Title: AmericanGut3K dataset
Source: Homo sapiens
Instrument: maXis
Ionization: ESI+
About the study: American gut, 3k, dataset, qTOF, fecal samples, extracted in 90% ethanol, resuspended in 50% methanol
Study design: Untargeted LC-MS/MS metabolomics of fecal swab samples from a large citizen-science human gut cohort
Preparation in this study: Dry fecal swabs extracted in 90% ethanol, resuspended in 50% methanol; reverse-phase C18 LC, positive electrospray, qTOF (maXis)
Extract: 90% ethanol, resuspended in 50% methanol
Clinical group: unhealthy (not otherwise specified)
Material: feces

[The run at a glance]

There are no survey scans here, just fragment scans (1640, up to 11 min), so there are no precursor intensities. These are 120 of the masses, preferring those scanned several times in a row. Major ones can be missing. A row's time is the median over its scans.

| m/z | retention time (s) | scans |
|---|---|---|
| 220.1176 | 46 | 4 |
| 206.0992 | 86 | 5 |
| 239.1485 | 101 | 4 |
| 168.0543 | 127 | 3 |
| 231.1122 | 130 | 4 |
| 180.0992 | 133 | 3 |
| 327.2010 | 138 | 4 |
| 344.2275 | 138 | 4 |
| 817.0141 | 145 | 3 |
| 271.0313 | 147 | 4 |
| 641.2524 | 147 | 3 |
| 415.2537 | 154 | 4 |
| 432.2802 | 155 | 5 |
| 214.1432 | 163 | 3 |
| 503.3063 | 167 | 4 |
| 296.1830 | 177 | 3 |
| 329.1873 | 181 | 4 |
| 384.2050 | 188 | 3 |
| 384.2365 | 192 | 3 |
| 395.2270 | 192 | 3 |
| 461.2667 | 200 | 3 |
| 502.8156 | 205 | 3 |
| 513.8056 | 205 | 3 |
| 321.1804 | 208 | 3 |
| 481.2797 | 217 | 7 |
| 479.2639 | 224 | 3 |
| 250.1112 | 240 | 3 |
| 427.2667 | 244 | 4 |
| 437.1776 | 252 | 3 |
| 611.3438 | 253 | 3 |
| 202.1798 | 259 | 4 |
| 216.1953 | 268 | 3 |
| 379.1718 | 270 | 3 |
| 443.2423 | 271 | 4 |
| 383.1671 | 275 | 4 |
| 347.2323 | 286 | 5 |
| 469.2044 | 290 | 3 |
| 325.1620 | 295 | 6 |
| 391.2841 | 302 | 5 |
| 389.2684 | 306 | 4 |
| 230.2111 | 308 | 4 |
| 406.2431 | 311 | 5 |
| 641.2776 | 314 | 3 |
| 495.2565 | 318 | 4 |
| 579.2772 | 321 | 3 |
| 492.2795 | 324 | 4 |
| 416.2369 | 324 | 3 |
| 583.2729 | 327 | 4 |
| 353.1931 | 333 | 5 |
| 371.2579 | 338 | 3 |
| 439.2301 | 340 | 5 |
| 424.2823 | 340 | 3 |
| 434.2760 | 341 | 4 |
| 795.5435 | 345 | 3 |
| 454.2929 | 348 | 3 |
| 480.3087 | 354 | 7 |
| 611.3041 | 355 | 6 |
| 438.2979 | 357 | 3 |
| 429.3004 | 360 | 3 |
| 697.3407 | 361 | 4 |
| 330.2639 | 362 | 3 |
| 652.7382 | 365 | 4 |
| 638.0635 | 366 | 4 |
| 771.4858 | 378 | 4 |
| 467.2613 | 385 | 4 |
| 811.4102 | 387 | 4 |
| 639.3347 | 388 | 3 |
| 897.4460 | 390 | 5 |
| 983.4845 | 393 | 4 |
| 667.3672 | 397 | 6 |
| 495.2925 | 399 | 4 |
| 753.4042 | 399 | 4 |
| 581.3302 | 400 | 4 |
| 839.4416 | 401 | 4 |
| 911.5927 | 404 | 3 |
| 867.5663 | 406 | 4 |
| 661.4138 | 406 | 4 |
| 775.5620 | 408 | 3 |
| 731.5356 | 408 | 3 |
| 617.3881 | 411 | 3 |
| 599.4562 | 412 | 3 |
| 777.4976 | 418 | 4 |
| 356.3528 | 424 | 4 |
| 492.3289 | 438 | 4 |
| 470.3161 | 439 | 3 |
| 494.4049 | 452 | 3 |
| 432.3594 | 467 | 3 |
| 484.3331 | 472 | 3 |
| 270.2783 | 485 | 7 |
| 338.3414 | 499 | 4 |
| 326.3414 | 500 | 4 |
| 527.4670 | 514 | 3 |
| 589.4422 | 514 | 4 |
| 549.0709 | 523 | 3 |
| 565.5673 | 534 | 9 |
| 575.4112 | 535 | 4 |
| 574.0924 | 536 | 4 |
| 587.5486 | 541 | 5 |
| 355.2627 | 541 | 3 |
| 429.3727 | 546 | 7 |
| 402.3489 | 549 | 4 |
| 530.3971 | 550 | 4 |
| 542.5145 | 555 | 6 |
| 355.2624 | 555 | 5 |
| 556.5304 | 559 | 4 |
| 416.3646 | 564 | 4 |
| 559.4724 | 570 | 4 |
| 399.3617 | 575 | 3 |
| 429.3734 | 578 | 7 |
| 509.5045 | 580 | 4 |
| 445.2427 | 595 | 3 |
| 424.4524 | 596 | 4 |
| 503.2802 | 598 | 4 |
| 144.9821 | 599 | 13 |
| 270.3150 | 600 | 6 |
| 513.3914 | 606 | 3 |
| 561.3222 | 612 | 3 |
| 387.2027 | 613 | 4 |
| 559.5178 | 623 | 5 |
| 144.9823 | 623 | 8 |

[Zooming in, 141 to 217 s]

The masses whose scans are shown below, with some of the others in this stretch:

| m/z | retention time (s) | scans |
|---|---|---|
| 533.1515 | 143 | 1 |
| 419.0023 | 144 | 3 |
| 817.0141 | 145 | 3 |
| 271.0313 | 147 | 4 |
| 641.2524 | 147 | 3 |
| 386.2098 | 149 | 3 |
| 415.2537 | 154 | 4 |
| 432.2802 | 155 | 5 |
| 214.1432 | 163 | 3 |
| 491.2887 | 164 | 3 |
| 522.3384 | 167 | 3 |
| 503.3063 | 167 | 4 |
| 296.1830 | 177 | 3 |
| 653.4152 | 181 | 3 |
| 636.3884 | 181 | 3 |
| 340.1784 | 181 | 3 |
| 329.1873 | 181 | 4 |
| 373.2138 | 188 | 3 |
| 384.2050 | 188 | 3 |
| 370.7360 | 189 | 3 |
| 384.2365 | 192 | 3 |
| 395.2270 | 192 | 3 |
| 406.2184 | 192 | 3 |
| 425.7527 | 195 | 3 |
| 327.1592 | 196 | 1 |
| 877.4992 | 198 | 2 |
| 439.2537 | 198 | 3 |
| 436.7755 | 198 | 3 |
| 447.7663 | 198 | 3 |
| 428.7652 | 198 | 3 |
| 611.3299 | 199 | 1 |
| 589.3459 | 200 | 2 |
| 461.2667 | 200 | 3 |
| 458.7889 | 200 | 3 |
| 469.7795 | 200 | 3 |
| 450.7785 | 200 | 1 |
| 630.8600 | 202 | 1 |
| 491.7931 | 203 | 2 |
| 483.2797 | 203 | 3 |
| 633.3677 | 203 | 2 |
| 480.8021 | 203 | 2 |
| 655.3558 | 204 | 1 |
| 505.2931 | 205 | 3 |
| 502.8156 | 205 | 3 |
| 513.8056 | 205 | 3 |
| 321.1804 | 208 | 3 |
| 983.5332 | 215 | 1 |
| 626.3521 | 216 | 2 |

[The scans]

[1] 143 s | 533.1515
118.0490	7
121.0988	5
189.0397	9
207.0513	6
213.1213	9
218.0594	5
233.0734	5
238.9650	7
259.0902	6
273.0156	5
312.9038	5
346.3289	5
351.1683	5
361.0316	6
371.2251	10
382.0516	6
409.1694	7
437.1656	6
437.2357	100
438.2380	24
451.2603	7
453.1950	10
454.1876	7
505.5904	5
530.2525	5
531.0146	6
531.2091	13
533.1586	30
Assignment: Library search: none. No formula scored well. Precursor loses SO3 to 453.1950. Fragments with one fitting formula: 118.0490 C4H8NO3+.

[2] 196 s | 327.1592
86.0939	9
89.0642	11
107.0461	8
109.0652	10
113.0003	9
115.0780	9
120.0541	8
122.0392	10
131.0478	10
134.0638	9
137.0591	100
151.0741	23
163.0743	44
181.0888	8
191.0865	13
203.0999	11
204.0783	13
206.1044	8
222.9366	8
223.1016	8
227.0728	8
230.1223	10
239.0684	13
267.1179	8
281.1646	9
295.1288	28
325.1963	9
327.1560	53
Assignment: Composition C20H23O4+; not identified further.
Peak assignments:
  327.1560 precursor
  239.0684 C15H11O3+
  204.0783 C12H12O3+•
  163.0743 C10H11O2+
  151.0741 C9H11O2+
  137.0591 C8H9O2+
  131.0478 C9H7O+
  109.0652 C7H9O+
Structure candidates for C20H26O6 [M+H-2H2O]+, most likely first:
  Secoisolariciresinol, COc1cc(CC(CO)C(CO)Cc2ccc(O)c(OC)c2)ccc1O (0.25)
  none of these (0.75)

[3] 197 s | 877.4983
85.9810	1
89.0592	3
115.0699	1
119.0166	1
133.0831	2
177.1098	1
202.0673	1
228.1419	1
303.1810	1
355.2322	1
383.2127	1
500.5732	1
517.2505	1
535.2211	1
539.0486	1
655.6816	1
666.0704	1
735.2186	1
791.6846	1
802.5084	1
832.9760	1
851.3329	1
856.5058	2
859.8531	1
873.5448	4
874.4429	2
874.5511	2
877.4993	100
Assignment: Best ion formula, uncertain: C38H78NaO20+. Another ion of the same compound would help confirm this.

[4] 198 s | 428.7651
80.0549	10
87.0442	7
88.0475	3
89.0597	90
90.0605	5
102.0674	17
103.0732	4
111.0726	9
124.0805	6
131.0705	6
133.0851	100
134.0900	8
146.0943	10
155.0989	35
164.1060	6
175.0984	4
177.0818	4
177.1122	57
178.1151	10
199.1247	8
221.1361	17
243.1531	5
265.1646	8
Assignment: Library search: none. No formula scored well. Fragments with one fitting formula: 131.0705 C6H11O3+, 89.0597 C4H9O2+, 87.0442 C4H7O2+. Commonly read as 89.0597 (polyethylene glycol unit), though other structures fit.

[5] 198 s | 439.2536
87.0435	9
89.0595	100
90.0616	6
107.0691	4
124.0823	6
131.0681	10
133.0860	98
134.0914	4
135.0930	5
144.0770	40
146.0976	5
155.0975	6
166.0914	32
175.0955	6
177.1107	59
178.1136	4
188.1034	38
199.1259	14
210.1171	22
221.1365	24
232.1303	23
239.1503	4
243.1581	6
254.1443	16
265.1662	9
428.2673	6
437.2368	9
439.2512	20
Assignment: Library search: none. No formula scored well. Fragments with one fitting formula: 133.0860 C6H13O3+, 89.0595 C4H9O2+, 87.0435 C4H7O2+. Commonly read as 133.0860 (polyethylene glycol unit), 89.0595 (polyethylene glycol unit), though other structures fit.

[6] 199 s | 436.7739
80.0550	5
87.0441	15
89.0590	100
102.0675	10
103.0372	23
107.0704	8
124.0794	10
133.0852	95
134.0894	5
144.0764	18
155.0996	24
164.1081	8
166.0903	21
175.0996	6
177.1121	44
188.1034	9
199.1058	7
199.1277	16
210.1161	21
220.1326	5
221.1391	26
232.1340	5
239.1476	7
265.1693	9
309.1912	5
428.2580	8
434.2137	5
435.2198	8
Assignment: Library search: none. No formula scored well. Fragments with one fitting formula: 107.0704 C4H11O3+, 89.0590 C4H9O2+, 87.0441 C4H7O2+. Commonly read as 89.0590 (polyethylene glycol unit), though other structures fit.

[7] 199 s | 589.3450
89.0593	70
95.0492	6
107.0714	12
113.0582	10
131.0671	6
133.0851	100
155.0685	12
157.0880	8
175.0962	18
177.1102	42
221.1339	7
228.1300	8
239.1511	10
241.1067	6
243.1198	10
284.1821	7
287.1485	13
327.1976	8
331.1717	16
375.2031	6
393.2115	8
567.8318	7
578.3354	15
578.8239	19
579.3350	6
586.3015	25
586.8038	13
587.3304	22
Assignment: Ion C26H53O14+, likely [M+H]+ of C26H52O14; structure open. This scan alone may not settle the call.
Peak assignments:
  287.1485 C14H23O6+
  241.1067 C12H17O5+
  175.0962 C8H15O4+
  133.0851 C6H13O3+
  95.0492 C6H7O+
  89.0593 C4H9O2+
Structure candidates for C26H52O14 [M+H]+, most likely first:
  CC(=O)OCCOCCOCCOCCOCCOCCOCCOCCOCCOCCOCCOCCO (in silico) (0.17)
  COC(=O)CCOCCOCCOCCOCCOCCOCCOCCOCCOCCOCCOCCO (0.04)
  none of these (0.79)

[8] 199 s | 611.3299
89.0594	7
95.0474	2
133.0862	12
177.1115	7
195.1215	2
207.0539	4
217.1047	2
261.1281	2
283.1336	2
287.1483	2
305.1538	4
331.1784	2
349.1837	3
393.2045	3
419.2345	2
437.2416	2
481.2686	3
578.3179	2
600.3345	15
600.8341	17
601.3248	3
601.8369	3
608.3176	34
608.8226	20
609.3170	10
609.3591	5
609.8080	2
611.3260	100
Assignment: Comes out with scan 7, and together they fit one molecule, C26H52O14, as [M+H]+ there and [M+Na]+ here. Without that clue: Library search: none. No formula scored well. Fragments with one fitting formula: 133.0862 C6H13O3+, 89.0594 C4H9O2+. Commonly read as 133.0862 (polyethylene glycol unit), 89.0594 (polyethylene glycol unit), though other structures fit.

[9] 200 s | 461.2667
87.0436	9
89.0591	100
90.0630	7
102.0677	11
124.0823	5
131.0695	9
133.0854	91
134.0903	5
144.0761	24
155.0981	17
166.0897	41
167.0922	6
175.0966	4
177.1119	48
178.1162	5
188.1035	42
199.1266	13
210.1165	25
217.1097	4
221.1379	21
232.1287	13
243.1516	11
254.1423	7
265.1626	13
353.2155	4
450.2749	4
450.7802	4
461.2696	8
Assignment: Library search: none. No formula scored well. Fragments with one fitting formula: 144.0761 C5H10N3O2+, 89.0591 C4H9O2+, 87.0436 C4H7O2+. Commonly read as 89.0591 (polyethylene glycol unit), though other structures fit.

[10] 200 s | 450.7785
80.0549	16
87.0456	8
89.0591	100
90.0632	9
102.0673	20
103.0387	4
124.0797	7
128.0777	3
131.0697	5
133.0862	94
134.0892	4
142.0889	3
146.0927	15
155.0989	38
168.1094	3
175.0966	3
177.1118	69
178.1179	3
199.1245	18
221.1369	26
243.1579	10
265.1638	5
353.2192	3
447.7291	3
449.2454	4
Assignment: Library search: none. No formula scored well. Fragments with one fitting formula: 133.0862 C6H13O3+, 89.0591 C4H9O2+. Commonly read as 133.0862 (polyethylene glycol unit), 89.0591 (polyethylene glycol unit), though other structures fit.

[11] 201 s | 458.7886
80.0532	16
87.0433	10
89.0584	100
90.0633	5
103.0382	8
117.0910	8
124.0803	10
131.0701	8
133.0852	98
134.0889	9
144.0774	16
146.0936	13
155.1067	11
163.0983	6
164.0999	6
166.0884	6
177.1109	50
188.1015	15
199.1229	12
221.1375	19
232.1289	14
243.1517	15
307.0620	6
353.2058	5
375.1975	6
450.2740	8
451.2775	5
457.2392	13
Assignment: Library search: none. No formula scored well. Fragments with one fitting formula: 155.1067 C9H15O2+, 103.0382 C4H7O3+, 87.0433 C4H7O2+.

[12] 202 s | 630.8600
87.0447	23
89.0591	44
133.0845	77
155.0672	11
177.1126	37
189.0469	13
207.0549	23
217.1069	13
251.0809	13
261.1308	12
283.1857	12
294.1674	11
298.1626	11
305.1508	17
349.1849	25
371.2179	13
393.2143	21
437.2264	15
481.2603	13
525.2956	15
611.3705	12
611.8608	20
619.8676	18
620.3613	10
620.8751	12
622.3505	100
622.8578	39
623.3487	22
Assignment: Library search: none. No formula scored well. Fragments with one fitting formula: 89.0591 C4H9O2+, 87.0447 C4H7O2+. Commonly read as 89.0591 (polyethylene glycol unit), though other structures fit.

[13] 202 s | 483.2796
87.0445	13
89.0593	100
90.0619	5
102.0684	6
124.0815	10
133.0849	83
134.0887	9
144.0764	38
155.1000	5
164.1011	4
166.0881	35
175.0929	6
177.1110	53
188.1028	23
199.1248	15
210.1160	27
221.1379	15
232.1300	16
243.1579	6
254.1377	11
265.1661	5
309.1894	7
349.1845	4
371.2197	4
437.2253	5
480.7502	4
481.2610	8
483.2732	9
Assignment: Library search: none. No formula scored well. Fragments with one fitting formula: 89.0593 C4H9O2+, 87.0445 C4H7O2+. Commonly read as 89.0593 (polyethylene glycol unit), though other structures fit.

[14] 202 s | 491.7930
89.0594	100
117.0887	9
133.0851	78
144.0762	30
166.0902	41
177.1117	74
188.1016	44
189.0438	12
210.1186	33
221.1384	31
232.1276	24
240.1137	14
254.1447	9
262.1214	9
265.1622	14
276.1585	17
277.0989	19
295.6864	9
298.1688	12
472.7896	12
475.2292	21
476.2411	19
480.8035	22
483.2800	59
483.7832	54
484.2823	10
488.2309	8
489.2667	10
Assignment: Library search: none. No formula scored well. Fragments with one fitting formula: 144.0762 C5H10N3O2+, 89.0594 C4H9O2+. Commonly read as 89.0594 (polyethylene glycol unit), though other structures fit.

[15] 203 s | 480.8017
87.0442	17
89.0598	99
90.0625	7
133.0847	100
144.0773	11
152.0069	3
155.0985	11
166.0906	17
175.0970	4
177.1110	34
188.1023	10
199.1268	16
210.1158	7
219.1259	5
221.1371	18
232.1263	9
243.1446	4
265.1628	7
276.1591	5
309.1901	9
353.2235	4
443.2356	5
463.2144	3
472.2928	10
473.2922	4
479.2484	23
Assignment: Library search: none. No formula scored well. Fragments with one fitting formula: 89.0598 C4H9O2+, 87.0442 C4H7O2+. Commonly read as 89.0598 (polyethylene glycol unit), though other structures fit.

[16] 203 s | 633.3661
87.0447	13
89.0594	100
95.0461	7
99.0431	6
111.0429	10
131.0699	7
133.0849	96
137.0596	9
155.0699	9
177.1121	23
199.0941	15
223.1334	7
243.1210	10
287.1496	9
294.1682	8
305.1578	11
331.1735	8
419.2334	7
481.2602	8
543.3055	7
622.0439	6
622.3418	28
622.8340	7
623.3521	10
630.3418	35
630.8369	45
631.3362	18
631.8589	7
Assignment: Best ion formula, uncertain: C28H57O15+. This scan alone may not settle the call.
Peak assignments:
  331.1735 C16H27O7+
  305.1578 C14H25O7+
  287.1496 C14H23O6+
  243.1210 C12H19O5+
  223.1334 C13H19O3+
  177.1121 C8H17O4+
  155.0699 C8H11O3+
  137.0596 C8H9O2+
  133.0849 C6H13O3+
  131.0699 C6H11O3+
  111.0429 C6H7O2+
  99.0431 C5H7O2+
  89.0594 C4H9O2+
  87.0447 C4H7O2+
Structure candidates for C28H56O15 [M+H]+, most likely first:
  COC(=O)CCOCCOCCOCCOCCOCCOCCOCCOCCOCCOCCOCCOCCO (0.27)
  CC(=O)OCCOCCOCCOCCOCCOCCOCCOCCOCCOCCOCCOCCOCCO (0.12)
  none of these (0.61)

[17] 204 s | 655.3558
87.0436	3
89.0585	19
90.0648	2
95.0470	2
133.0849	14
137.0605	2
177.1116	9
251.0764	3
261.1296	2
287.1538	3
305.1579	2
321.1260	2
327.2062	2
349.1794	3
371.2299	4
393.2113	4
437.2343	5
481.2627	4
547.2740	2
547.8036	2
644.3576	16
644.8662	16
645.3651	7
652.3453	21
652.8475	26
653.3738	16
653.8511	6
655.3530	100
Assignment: Best ion formula, uncertain: C28H56NaO15+. Another ion of the same compound would help confirm this.

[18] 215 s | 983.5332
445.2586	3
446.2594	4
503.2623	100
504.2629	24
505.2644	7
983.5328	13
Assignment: Best ion formula, uncertain: C52H80NaO16+.

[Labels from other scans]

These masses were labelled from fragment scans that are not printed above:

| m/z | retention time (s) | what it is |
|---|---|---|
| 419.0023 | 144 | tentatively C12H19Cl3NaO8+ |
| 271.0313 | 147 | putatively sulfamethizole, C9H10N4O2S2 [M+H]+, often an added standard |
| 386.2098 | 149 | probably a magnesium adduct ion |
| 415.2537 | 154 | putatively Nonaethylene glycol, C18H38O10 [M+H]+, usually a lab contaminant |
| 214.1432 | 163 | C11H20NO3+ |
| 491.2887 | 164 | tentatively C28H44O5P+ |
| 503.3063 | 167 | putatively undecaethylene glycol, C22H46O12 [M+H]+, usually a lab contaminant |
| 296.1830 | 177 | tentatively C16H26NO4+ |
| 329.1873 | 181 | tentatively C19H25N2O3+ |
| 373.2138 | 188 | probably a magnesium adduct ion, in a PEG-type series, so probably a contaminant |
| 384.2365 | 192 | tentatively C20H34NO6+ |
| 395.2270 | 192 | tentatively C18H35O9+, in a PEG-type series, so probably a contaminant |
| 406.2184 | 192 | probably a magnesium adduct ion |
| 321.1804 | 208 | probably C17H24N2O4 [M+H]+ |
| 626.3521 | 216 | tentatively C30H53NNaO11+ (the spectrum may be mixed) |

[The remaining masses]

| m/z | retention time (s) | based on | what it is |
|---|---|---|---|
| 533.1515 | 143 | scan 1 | no label |
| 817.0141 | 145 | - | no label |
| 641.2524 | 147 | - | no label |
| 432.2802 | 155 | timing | probably [M+NH4]+ of the molecule that gives 415.2537 (putatively Nonaethylene glycol), usually a lab contaminant |
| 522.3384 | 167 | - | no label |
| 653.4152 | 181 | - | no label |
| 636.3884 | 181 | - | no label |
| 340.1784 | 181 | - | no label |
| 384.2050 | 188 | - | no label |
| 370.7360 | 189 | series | likely a PEG-type polymer or detergent, in a series with steps of C2H4O |
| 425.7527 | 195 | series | likely a PEG-type polymer or detergent, in a series with steps of C2H4O |
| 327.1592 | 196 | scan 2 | C20H23O4+ |
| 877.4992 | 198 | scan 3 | tentatively C38H78NaO20+ |
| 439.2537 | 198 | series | likely a PEG-type polymer or detergent, in a series with steps of C2H4O |
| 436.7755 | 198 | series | likely a PEG-type polymer or detergent, in a series with steps of C2H4O |
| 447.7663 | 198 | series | likely a PEG-type polymer or detergent, in a series with steps of C2H4O |
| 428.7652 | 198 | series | likely a PEG-type polymer or detergent, in a series with steps of C2H4O |
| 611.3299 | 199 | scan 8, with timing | probably [M+Na]+ of the molecule that gives 589.3459 (C26H52O14) |
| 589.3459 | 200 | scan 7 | probably C26H52O14 [M+H]+ |
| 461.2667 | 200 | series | likely a PEG-type polymer or detergent, in a series with steps of C2H4O |
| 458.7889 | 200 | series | likely a PEG-type polymer or detergent, in a series with steps of C2H4O |
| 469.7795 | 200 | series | likely a PEG-type polymer or detergent, in a series with steps of C2H4O |
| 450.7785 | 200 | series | likely a PEG-type polymer or detergent, in a series with steps of C2H4O |
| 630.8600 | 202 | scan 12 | no label |
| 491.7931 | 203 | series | likely a PEG-type polymer or detergent, in a series with steps of C2H4O |
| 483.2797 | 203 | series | likely a PEG-type polymer or detergent, in a series with steps of C2H4O |
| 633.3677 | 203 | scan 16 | tentatively C28H57O15+ |
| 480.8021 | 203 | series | likely a PEG-type polymer or detergent, in a series with steps of C2H4O |
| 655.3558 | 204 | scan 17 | tentatively C28H56NaO15+ |
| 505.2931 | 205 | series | likely a PEG-type polymer or detergent, in a series with steps of C2H4O |
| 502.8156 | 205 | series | likely a PEG-type polymer or detergent, in a series with steps of C2H4O |
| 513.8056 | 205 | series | likely a PEG-type polymer or detergent, in a series with steps of C2H4O |
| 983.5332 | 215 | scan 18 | tentatively C52H80NaO16+ |

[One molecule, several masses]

- At 154 s, 2 masses probably come from one molecule, putatively Nonaethylene glycol (C18H38O10), usually a lab contaminant: 415.2537 [M+H]+ and 432.2802 [M+NH4]+.
- At 200 s, 2 masses probably come from one molecule, C26H52O14: 589.3459 [M+H]+ and 611.3299 [M+Na]+.